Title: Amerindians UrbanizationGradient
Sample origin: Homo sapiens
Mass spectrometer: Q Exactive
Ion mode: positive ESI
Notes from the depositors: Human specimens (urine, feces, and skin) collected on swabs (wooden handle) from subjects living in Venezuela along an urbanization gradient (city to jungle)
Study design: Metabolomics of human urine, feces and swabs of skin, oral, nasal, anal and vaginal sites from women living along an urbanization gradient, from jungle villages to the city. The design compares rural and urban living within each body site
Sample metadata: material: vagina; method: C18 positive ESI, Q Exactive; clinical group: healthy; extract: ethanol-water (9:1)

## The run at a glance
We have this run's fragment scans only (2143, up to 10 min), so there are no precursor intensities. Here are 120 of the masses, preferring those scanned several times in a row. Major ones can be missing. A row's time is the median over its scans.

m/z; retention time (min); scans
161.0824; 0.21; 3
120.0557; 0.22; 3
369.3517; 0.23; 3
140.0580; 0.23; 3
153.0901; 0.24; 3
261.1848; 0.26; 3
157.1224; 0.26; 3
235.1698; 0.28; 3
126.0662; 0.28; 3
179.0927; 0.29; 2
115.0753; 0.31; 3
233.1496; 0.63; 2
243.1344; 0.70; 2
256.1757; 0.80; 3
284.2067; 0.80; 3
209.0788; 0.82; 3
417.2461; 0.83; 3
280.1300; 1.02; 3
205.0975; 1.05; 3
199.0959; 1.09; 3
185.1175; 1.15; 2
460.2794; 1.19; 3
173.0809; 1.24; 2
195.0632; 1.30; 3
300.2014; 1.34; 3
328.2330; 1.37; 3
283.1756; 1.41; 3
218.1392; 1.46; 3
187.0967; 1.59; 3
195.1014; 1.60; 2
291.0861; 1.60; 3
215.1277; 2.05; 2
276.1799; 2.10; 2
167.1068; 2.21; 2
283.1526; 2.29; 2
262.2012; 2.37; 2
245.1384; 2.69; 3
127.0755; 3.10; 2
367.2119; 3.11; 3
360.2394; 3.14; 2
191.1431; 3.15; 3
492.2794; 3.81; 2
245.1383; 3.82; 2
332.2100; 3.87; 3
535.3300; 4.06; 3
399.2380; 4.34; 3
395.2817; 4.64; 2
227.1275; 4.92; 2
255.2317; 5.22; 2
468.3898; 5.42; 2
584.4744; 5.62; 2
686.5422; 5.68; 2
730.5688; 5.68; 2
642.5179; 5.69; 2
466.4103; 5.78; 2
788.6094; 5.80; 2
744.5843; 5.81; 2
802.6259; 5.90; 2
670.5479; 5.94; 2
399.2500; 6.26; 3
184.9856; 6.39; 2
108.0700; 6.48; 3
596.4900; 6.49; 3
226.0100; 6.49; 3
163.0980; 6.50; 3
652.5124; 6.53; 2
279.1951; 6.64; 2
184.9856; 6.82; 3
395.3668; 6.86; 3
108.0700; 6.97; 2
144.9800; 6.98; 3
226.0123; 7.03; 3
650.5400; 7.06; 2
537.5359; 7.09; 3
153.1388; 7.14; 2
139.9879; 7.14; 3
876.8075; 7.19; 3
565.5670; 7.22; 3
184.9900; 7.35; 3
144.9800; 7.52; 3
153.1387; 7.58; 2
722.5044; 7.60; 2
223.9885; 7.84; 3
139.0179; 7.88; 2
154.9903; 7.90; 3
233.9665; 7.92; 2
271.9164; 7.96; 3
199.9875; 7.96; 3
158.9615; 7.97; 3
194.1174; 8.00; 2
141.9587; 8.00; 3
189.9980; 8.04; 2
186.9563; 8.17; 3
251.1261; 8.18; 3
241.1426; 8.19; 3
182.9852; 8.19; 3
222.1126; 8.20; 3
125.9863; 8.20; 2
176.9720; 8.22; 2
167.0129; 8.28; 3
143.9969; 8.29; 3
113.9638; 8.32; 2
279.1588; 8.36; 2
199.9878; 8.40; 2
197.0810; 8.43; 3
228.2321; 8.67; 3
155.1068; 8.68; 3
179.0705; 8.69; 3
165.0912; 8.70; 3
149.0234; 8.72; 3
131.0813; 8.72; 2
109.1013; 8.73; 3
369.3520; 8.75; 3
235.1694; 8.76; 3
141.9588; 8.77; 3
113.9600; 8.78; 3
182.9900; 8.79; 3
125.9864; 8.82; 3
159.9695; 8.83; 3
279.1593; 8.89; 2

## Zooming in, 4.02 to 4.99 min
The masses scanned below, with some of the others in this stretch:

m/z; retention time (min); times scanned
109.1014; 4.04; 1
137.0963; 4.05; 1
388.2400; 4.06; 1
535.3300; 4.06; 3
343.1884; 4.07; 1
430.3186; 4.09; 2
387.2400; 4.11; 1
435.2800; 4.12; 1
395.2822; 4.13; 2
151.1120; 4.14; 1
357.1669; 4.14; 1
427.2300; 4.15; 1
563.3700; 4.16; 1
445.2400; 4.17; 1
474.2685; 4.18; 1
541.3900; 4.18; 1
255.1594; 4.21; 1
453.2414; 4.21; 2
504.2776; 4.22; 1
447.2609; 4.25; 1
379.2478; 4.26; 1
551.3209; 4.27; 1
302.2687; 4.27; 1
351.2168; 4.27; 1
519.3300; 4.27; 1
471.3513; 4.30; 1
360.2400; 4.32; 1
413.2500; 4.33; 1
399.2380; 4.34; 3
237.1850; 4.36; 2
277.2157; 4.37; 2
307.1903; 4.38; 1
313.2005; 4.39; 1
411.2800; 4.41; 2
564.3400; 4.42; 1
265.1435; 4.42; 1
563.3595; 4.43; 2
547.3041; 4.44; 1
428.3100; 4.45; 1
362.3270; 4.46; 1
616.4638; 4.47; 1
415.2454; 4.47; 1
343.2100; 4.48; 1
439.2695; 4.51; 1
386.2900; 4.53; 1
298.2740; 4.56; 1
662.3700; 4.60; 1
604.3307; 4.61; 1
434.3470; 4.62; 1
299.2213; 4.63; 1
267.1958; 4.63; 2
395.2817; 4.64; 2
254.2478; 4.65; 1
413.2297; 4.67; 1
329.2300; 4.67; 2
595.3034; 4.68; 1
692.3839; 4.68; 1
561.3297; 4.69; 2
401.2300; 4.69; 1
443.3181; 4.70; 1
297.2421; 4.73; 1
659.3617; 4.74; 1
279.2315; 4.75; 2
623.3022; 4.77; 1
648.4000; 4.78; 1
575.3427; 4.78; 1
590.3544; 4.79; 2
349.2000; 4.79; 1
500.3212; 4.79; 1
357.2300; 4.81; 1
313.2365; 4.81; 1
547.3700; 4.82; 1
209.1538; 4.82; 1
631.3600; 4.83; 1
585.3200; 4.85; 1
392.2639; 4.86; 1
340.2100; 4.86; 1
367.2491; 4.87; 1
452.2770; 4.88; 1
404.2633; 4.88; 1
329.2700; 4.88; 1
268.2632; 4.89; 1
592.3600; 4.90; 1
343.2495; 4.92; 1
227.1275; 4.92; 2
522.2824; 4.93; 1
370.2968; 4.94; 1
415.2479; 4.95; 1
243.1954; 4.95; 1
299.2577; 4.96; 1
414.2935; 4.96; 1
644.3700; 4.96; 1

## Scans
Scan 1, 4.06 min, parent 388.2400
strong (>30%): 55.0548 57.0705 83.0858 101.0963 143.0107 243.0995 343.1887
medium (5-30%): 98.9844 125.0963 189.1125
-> Low-mass fragments fit 83.0858 C6H11+, 57.0705 C4H9+, 55.0548 C4H7+.

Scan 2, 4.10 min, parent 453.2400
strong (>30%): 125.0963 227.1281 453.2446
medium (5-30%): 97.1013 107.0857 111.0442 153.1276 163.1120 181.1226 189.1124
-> The ion is C26H38KO4+. Another ion of the same compound would help confirm this. Confidence 0.93.
Peaks:
  97.1013 C7H13+
  107.0857 C8H11+
  111.0442 C6H7O2+
  153.1276 C10H17O+
  163.1120 C11H15O+
  181.1226 C11H17O2+
  189.1124 C9H17O4+
  227.1281 C12H19O4+
  453.2446 C26H38KO4+ precursor

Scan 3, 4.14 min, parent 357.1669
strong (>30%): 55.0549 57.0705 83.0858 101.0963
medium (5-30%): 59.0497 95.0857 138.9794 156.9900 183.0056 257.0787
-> C14H30O8P+; most likely C14H29O8P as [M+H]+. No structure assigned. Confidence 0.85.
Chance of each structure for C14H29O8P [M+H]+:
  15% CCCCOCCOP(=O)(OCCOCCCC)OCC(=O)O (in silico)
  85% something else
Peaks:
  55.0549 C4H7+
  57.0705 C4H9+
  59.0497 C3H7O+
  83.0858 C6H11+
  95.0857 C7H11+
  101.0963 C6H13O+
  138.9794 C2H4O5P+
  156.9900 C2H6O6P+
  183.0056 C4H8O6P+ (loss of C10H22O2)
  257.0787 C8H18O7P+ (loss of C6H12O)

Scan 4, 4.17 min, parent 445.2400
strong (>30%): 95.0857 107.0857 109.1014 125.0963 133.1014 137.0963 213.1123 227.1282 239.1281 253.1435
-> The ion is C22H37O9+. Confidence 0.90.
Peaks:
  95.0857 C7H11+
  107.0857 C8H11+
  109.1014 C8H13+
  133.1014 C10H13+
  137.0963 C9H13O+
  213.1123 C11H17O4+
  227.1282 C12H19O4+
  239.1281 C13H19O4+
  253.1435 C14H21O4+ (loss of C8H16O5)

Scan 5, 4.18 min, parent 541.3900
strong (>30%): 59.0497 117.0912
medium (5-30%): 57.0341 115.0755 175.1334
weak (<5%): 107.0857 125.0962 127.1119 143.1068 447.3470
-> Ranked ion formulas (unconfirmed): C34H53O5+, score 0.71. Assuming C34H53O5+: fragment formulas: 175.1334 C9H19O3+, 143.1068 C8H15O2+, 117.0912 C6H13O2+, 115.0755 C6H11O2+, 59.0497 C3H7O+, 57.0341 C3H5O+.

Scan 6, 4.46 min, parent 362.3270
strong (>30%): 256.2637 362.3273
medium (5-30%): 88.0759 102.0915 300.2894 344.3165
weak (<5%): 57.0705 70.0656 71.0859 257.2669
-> The ion is C20H44NO4+. Confidence 0.98.
Peaks:
  70.0656 C4H8N+
  88.0759 C4H10NO+
  102.0915 C5H12NO+
  256.2637 C16H34NO+ (loss of C4H10O3)
  300.2894 C18H38NO2+ (loss of C2H6O2)
  344.3165 C20H42NO3+ (loss of H2O)
  362.3273 C20H44NO4+ precursor

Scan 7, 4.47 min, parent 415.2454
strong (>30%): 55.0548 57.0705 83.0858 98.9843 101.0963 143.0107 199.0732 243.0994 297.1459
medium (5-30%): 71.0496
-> C18H40O8P+; most likely C18H39O8P as [M+H]+. No structure assigned. Confidence 0.95. Likely class: Organic phosphoric acids and derivatives.
Chance of each structure for C18H39O8P [M+H]+:
  24% bis(2-butoxyethyl) 2-(3-hydroxybutoxy)ethyl phosphate, CCCCOCCOP(=O)(OCCOCCCC)OCCOCCC(C)O
  3% bis(2-butoxyethyl) 2-(4-hydroxybutoxy)ethyl phosphate, CCCCOCCOP(=O)(OCCOCCCC)OCCOCCCCO
  3% bis(2-butoxyethyl) 2-(2-hydroxybutoxy)ethyl phosphate, CCCCOCCOP(=O)(OCCOCCCC)OCCOCC(O)CC (in silico)
  70% something else
Peaks:
  55.0548 C4H7+
  57.0705 C4H9+
  71.0496 C4H7O+
  83.0858 C6H11+
  98.9843 H4O4P+
  101.0963 C6H13O+
  143.0107 C2H8O5P+
  199.0732 C6H16O5P+
  243.0994 C8H20O6P+ (loss of C10H20O2)
  297.1459 C12H26O6P+ (loss of C6H14O2)

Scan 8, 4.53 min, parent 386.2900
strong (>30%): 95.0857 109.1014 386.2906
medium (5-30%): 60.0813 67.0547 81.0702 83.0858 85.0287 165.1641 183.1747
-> The ion is C21H40NO5+. Confidence 1.00.
Peaks:
  60.0813 C3H10N+
  67.0547 C5H7+
  81.0702 C6H9+
  83.0858 C6H11+
  85.0287 C4H5O2+
  95.0857 C7H11+
  109.1014 C8H13+
  165.1641 C12H21+
  183.1747 C12H23O+
  386.2906 C21H40NO5+ precursor

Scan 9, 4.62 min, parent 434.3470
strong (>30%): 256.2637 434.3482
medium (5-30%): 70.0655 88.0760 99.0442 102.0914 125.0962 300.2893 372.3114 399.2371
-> Ion C23H48NO6+; neutral C23H47NO6, RDBE 1; structure open.
Peaks:
  70.0655 C4H8N+
  88.0760 C4H10NO+
  99.0442 C5H7O2+
  102.0914 C5H12NO+
  256.2637 C16H34NO+ (loss of C7H14O5)
  300.2893 C18H38NO2+ (loss of C5H10O4)
  372.3114 C21H42NO4+ (loss of C2H6O2)
  434.3482 C23H48NO6+ precursor

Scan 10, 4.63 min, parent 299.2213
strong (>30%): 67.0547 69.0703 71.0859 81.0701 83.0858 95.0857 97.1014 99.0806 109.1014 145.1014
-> Level 3: related to FA 18:2;O, with +O -CH2 (+1.9793 Da). So [M+H]+ of C17H30O4. Treat the relationship as a lead only.
Peaks:
  67.0547 C5H7+
  69.0703 C5H9+
  71.0859 C5H11+
  81.0701 C6H9+
  83.0858 C6H11+
  95.0857 C7H11+
  97.1014 C7H13+
  99.0806 C6H11O+
  109.1014 C8H13+ (loss of C9H18O4)
  145.1014 C11H13+

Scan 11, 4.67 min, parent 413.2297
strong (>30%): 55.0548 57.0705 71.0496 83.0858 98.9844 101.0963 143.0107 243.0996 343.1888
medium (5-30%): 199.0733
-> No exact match. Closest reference: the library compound, CCCCOCCOP(=O)(OCCOCCCC)OCCOCCC(C)O ([M+H]+ 415.2455), shifted by -2.0157 (-H2). Ion C18H38O8P+, neutral C18H37O8P. The link is tentative.
Peaks:
  55.0548 C4H7+
  57.0705 C4H9+
  71.0496 C4H7O+
  83.0858 C6H11+
  98.9844 H4O4P+
  101.0963 C6H13O+
  143.0107 C2H8O5P+
  199.0733 C6H16O5P+
  243.0996 C8H20O6P+ (loss of C10H18O2)
  343.1888 C14H32O7P+ (loss of C4H6O)

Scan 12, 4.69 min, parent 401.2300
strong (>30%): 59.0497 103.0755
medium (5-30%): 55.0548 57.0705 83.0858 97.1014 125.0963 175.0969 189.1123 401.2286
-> Tentative composition C17H38O8P+. Confidence 0.51.
Peaks:
  55.0548 C4H7+
  57.0705 C4H9+
  59.0497 C3H7O+
  83.0858 C6H11+
  97.1014 C7H13+
  103.0755 C5H11O2+
  175.0969 C8H15O4+
  189.1123 C9H17O4+
  401.2286 C17H38O8P+ precursor

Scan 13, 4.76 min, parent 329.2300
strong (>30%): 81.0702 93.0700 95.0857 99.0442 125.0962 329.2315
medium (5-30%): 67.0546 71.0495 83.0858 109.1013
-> C16H34NaO5+; most likely C16H34O5 as [M+Na]+. No structure assigned. Another ion of the same compound would help confirm this. Confidence 0.92.
Peaks:
  67.0546 C5H7+
  71.0495 C4H7O+
  81.0702 C6H9+
  83.0858 C6H11+
  93.0700 C7H9+
  95.0857 C7H11+
  99.0442 C5H7O2+
  109.1013 C8H13+
  329.2315 C16H34NaO5+ precursor

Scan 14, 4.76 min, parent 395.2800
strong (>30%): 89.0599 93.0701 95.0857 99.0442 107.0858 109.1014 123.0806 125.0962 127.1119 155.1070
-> The ion is C23H39O5+. This scan alone may not settle the call. Confidence 0.90.
Peaks:
  93.0701 C7H9+
  95.0857 C7H11+
  99.0442 C5H7O2+
  107.0858 C8H11+
  109.1014 C8H13+
  127.1119 C8H15O+
  155.1070 C9H15O2+

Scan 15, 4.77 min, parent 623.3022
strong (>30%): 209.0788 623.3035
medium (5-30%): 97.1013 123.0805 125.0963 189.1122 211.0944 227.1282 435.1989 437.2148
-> Tentative composition C30H48NaO12+. Confidence 0.58.
Peaks:
  97.1013 C7H13+
  189.1122 C9H17O4+
  209.0788 C9H14NaO4+
  211.0944 C9H16NaO4+
  227.1282 C12H19O4+
  435.1989 C21H32NaO8+ (loss of C9H16O4)
  437.2148 C21H34NaO8+ (loss of C9H14O4)
  623.3035 C30H48NaO12+ precursor

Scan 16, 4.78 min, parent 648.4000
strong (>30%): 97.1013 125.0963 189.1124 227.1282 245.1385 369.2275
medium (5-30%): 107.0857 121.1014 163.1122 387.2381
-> C32H58NO12+; most likely C32H54O12 as [M+NH4]+. No structure assigned. Confidence 0.94.
Peaks:
  97.1013 C7H13+
  107.0857 C8H11+
  163.1122 C11H15O+
  189.1124 C9H17O4+
  227.1282 C12H19O4+
  245.1385 C12H21O5+
  369.2275 C20H33O6+
  387.2381 C20H35O7+

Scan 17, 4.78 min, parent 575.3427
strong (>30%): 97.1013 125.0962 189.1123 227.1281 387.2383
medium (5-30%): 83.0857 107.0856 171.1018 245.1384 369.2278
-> Tentative composition C29H51O11+.
Peaks:
  83.0857 C6H11+
  97.1013 C7H13+
  107.0856 C8H11+
  171.1018 C9H15O3+
  189.1123 C9H17O4+
  227.1281 C12H19O4+
  245.1384 C12H21O5+
  369.2278 C20H33O6+
  387.2383 C20H35O7+ (loss of C9H16O4)

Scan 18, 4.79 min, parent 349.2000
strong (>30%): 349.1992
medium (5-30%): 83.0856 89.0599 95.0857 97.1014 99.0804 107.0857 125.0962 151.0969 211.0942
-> C20H29O5+; most likely C20H28O5 as [M+H]+. No structure assigned. This scan alone may not settle the call. Confidence 0.72.
Peaks:
  83.0856 C6H11+
  95.0857 C7H11+
  97.1014 C7H13+
  99.0804 C6H11O+
  107.0857 C8H11+
  151.0969 C6H15O4+ (loss of C14H14O)
  349.1992 C20H29O5+ precursor

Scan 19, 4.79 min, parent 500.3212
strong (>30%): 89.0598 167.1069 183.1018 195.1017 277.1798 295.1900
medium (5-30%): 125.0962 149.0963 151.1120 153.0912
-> Ranked ion formulas (unconfirmed): C26H46NO8+, score 0.53. Assuming C26H46NO8+: assigned product ions: 295.1900 C17H27O4+, 277.1798 C17H25O3+, 195.1017 C11H15O3+, 183.1018 C10H15O3+, 167.1069 C10H15O2+, 153.0912 C9H13O2+, 151.1120 C10H15O+, 149.0963 C10H13O+, 89.0598 C4H9O2+.

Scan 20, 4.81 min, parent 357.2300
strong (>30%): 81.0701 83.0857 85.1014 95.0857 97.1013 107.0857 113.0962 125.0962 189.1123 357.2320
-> Low-mass fragments fit 107.0857 C8H11+, 97.1013 C7H13+, 95.0857 C7H11+, 85.1014 C6H13+, 83.0857 C6H11+, 81.0701 C6H9+.

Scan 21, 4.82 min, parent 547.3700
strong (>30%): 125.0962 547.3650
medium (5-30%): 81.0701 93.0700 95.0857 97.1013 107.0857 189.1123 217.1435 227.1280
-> Low-mass fragments fit 107.0857 C8H11+, 97.1013 C7H13+, 95.0857 C7H11+, 93.0700 C7H9+, 81.0701 C6H9+.

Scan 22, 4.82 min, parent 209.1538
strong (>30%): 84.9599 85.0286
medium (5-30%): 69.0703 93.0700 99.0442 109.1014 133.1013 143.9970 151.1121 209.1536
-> C13H21O2+; most likely C13H20O2 as [M+H]+. No structure assigned. Confidence 0.87.
Peaks:
  69.0703 C5H9+ (loss of C8H12O2)
  85.0286 C4H5O2+ (loss of C9H16)
  93.0700 C7H9+ (loss of C6H12O2)
  99.0442 C5H7O2+ (loss of C8H14)
  109.1014 C8H13+ (loss of C5H8O2)
  133.1013 C10H13+ (loss of C3H8O2)
  151.1121 C10H15O+ (loss of C3H6O)
  209.1536 C13H21O2+ precursor

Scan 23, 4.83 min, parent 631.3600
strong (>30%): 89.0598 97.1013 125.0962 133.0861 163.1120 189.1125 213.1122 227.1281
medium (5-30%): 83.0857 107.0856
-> Ranked ion formulas (unconfirmed): C32H56O10P+, score 0.15. Low-mass fragments fit 107.0856 C8H11+, 97.1013 C7H13+, 89.0598 C4H9O2+, 83.0857 C6H11+. Often a marker: 89.0598 (polyethylene glycol unit); isomers are possible.

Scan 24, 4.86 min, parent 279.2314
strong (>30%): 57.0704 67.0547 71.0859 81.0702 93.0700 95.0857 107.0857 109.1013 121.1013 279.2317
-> The ion is C18H31O2+. Confidence 1.00.
Peaks:
  57.0704 C4H9+
  67.0547 C5H7+
  71.0859 C5H11+
  81.0702 C6H9+ (loss of C12H22O2)
  93.0700 C7H9+ (loss of C11H22O2)
  95.0857 C7H11+ (loss of C11H20O2)
  107.0857 C8H11+ (loss of C10H20O2)
  109.1013 C8H13+ (loss of C10H18O2)
  279.2317 C18H31O2+ precursor

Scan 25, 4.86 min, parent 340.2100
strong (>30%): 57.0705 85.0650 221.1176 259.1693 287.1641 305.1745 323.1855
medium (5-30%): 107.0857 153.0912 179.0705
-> C18H30NO5+; most likely C18H26O5 as [M+NH4]+. No structure assigned. Confidence 0.98.
Peaks:
  57.0705 C4H9+
  85.0650 C5H9O+
  107.0857 C8H11+
  153.0912 C9H13O2+ (loss of C9H17NO3)
  179.0705 C10H11O3+ (loss of C8H19NO2)
  221.1176 C13H17O3+ (loss of C5H13NO2)
  259.1693 C17H23O2+
  287.1641 C18H23O3+ (loss of 2 H2O + NH3)
  305.1745 C18H25O4+ (loss of H2O + NH3)
  323.1855 C18H27O5+ (loss of NH3)

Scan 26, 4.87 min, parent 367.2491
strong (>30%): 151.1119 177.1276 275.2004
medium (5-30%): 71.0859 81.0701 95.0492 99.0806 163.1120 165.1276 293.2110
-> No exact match. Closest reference: FA 18:2;O3 ([M+H-H2O]+ 311.2217), shifted by +56.0262 (+C3H4O). That gives C21H35O5+. The scaffold is a hypothesis.
Peaks:
  81.0701 C6H9+
  95.0492 C6H7O+
  151.1119 C10H15O+
  163.1120 C11H15O+
  165.1276 C11H17O+
  177.1276 C12H17O+ (loss of C9H18O4)
  275.2004 C18H27O2+ (loss of C3H8O3)
  293.2110 C18H29O3+ (loss of C3H6O2)

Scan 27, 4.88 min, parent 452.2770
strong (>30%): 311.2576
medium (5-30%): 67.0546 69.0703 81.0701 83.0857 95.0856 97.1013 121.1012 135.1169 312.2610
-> Level 3: LPE 16:1 | C21H42NO7P | [M+H]+.
Peaks:
  67.0546 C5H7+
  69.0703 C5H9+
  81.0701 C6H9+
  83.0857 C6H11+
  95.0856 C7H11+
  97.1013 C7H13+
  135.1169 C10H15+
  311.2576 C19H35O3+ (loss of C2H8NO4P)

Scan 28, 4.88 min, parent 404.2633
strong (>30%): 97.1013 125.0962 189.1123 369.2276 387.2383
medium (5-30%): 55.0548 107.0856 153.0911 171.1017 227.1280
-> C20H38NO7+; most likely C20H34O7 as [M+NH4]+. No structure assigned. Confidence 0.96.
Peaks:
  55.0548 C4H7+
  97.1013 C7H13+
  107.0856 C8H11+
  153.0911 C9H13O2+
  171.1017 C9H15O3+
  189.1123 C9H17O4+
  227.1280 C12H19O4+ (loss of C8H19NO3)
  369.2276 C20H33O6+ (loss of H2O + NH3)
  387.2383 C20H35O7+ (loss of NH3)

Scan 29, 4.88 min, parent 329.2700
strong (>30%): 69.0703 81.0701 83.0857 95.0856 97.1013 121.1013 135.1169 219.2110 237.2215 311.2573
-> Lipid MG 16:1 (C19H36O4, [M+H]+); chains and positions are not fixed. Confidence 0.97.
Peaks:
  69.0703 C5H9+
  81.0701 C6H9+
  83.0857 C6H11+
  95.0856 C7H11+
  97.1013 C7H13+
  135.1169 C10H15+
  219.2110 C16H27+
  237.2215 C16H29O+ (loss of C3H8O3)
  311.2573 C19H35O3+ (loss of H2O)

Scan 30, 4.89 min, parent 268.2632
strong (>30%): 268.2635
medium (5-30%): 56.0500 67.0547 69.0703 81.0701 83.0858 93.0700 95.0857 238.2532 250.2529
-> The ion is C17H34NO+. Confidence 1.00.
Peaks:
  56.0500 C3H6N+
  67.0547 C5H7+
  69.0703 C5H9+ (loss of C12H25NO)
  81.0701 C6H9+ (loss of C11H25NO)
  83.0858 C6H11+ (loss of C11H23NO)
  93.0700 C7H9+
  95.0857 C7H11+ (loss of C10H23NO)
  238.2532 C16H32N+ (loss of CH2O)
  250.2529 C17H32N+ (loss of H2O)
  268.2635 C17H34NO+ precursor

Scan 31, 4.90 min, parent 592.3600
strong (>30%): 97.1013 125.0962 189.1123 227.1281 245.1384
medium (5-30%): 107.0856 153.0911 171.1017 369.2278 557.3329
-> Ranked ion formulas (unconfirmed): C29H55NO9P+, score 0.41; C31H50N3O8+, score 0.22. Low-mass fragments fit 107.0856 C8H11+, 97.1013 C7H13+.

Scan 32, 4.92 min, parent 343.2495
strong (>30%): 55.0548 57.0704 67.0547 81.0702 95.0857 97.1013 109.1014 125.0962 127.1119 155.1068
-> The ion is C19H35O5+. Confidence 1.00.
Peaks:
  55.0548 C4H7+
  57.0704 C4H9+
  67.0547 C5H7+
  81.0702 C6H9+
  95.0857 C7H11+
  97.1013 C7H13+
  109.1014 C8H13+
  127.1119 C8H15O+
  155.1068 C9H15O2+ (loss of C10H20O3)

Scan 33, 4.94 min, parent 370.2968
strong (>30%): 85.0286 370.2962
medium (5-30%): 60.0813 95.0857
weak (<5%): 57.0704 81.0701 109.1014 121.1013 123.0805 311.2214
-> [M+H]+ of CAR 14:1, C21H39NO4 (rule-based lipid annotation).
Peaks:
  57.0704 C4H9+
  60.0813 C3H10N+
  81.0701 C6H9+
  85.0286 C4H5O2+
  95.0857 C7H11+
  109.1014 C8H13+
  311.2214 C18H31O4+ (loss of C3H9N)
  370.2962 C21H40NO4+ precursor

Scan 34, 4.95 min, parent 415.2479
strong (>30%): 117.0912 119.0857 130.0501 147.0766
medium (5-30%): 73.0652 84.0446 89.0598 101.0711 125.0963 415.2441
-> Tentative composition C25H35O5+.

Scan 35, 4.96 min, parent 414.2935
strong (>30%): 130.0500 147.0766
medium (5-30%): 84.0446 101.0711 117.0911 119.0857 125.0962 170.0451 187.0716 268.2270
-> Low-mass fragments fit 147.0766 C5H11N2O3+, 130.0500 C5H8NO3+, 119.0857 C9H11+, 101.0711 C4H9N2O+, 84.0446 C4H6NO+. Often a marker: 84.0446 (glutamate or glutamine fragment); isomers are possible.

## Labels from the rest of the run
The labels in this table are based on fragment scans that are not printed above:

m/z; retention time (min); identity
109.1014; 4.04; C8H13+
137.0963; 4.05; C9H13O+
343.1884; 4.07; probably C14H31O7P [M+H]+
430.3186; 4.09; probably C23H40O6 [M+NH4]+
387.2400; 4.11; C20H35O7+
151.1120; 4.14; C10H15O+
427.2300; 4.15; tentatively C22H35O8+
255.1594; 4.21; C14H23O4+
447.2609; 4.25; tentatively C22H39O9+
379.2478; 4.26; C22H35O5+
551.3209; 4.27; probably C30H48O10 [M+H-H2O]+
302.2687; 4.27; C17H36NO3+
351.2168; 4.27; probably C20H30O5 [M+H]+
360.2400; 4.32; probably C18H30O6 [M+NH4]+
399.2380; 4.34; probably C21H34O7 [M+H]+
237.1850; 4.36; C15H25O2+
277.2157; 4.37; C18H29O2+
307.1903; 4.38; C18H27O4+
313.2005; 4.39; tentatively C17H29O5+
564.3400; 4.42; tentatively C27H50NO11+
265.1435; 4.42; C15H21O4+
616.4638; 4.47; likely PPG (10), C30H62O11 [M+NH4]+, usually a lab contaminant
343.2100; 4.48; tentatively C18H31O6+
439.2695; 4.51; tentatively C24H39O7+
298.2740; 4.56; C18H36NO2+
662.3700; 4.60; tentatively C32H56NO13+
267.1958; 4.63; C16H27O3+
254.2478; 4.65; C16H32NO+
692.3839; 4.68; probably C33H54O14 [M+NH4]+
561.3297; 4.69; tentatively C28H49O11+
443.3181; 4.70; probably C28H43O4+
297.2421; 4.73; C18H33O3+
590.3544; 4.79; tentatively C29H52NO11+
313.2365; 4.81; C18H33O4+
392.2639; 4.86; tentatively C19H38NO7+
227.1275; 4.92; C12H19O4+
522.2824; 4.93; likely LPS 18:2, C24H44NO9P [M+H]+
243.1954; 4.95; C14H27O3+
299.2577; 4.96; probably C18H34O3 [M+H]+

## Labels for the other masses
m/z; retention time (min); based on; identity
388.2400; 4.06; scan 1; not assigned
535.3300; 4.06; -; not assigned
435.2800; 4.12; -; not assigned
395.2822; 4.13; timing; probably [M+H-H2O]+ of the molecule that gives 430.3186 (C23H40O6)
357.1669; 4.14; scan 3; probably C14H29O8P [M+H]+
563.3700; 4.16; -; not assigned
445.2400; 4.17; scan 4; C22H37O9+
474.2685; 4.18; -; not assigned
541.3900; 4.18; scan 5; not assigned
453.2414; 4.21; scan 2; probably C26H38KO4+
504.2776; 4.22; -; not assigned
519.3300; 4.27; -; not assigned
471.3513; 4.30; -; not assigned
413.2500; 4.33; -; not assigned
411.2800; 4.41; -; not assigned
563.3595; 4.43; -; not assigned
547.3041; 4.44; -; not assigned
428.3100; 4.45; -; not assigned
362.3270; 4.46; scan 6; C20H44NO4+
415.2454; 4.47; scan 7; probably C18H39O8P [M+H]+
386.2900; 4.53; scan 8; C21H40NO5+
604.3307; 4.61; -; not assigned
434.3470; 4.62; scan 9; C23H48NO6+
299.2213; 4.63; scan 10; probably C17H30O4 [M+H]+
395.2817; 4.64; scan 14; probably C23H39O5+
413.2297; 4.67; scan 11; probably C18H37O8P [M+H]+
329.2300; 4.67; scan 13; probably C16H34O5 [M+Na]+
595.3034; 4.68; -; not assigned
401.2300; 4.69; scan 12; tentatively C17H38O8P+
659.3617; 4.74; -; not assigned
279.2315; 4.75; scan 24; C18H31O2+
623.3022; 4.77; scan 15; tentatively C30H48NaO12+
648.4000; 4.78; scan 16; probably C32H54O12 [M+NH4]+
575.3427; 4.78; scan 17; tentatively C29H51O11+
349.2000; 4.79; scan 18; probably C20H28O5 [M+H]+
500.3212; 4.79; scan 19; not assigned
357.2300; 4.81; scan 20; not assigned
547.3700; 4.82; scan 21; not assigned
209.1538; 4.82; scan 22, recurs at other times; probably C13H20O2 [M+H]+ (perhaps background, or a peak's tail)
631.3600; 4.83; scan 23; not assigned
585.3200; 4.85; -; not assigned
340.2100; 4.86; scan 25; probably C18H26O5 [M+NH4]+
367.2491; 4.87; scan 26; C21H35O5+
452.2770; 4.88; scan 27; LPE 16:1, C21H42NO7P [M+H]+
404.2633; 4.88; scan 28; probably C20H34O7 [M+NH4]+
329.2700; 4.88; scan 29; MG 16:1, C19H36O4 [M+H]+
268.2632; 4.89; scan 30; C17H34NO+
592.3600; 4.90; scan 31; not assigned
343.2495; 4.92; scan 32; C19H35O5+
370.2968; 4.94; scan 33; CAR 14:1, C21H39NO4 [M+H]+
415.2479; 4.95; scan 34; tentatively C25H35O5+
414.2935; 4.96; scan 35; not assigned
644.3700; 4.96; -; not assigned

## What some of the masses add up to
- At 4.09 min, 2 masses probably come from one molecule, C23H40O6: 430.3186 [M+NH4]+ and 395.2822 [M+H-H2O]+.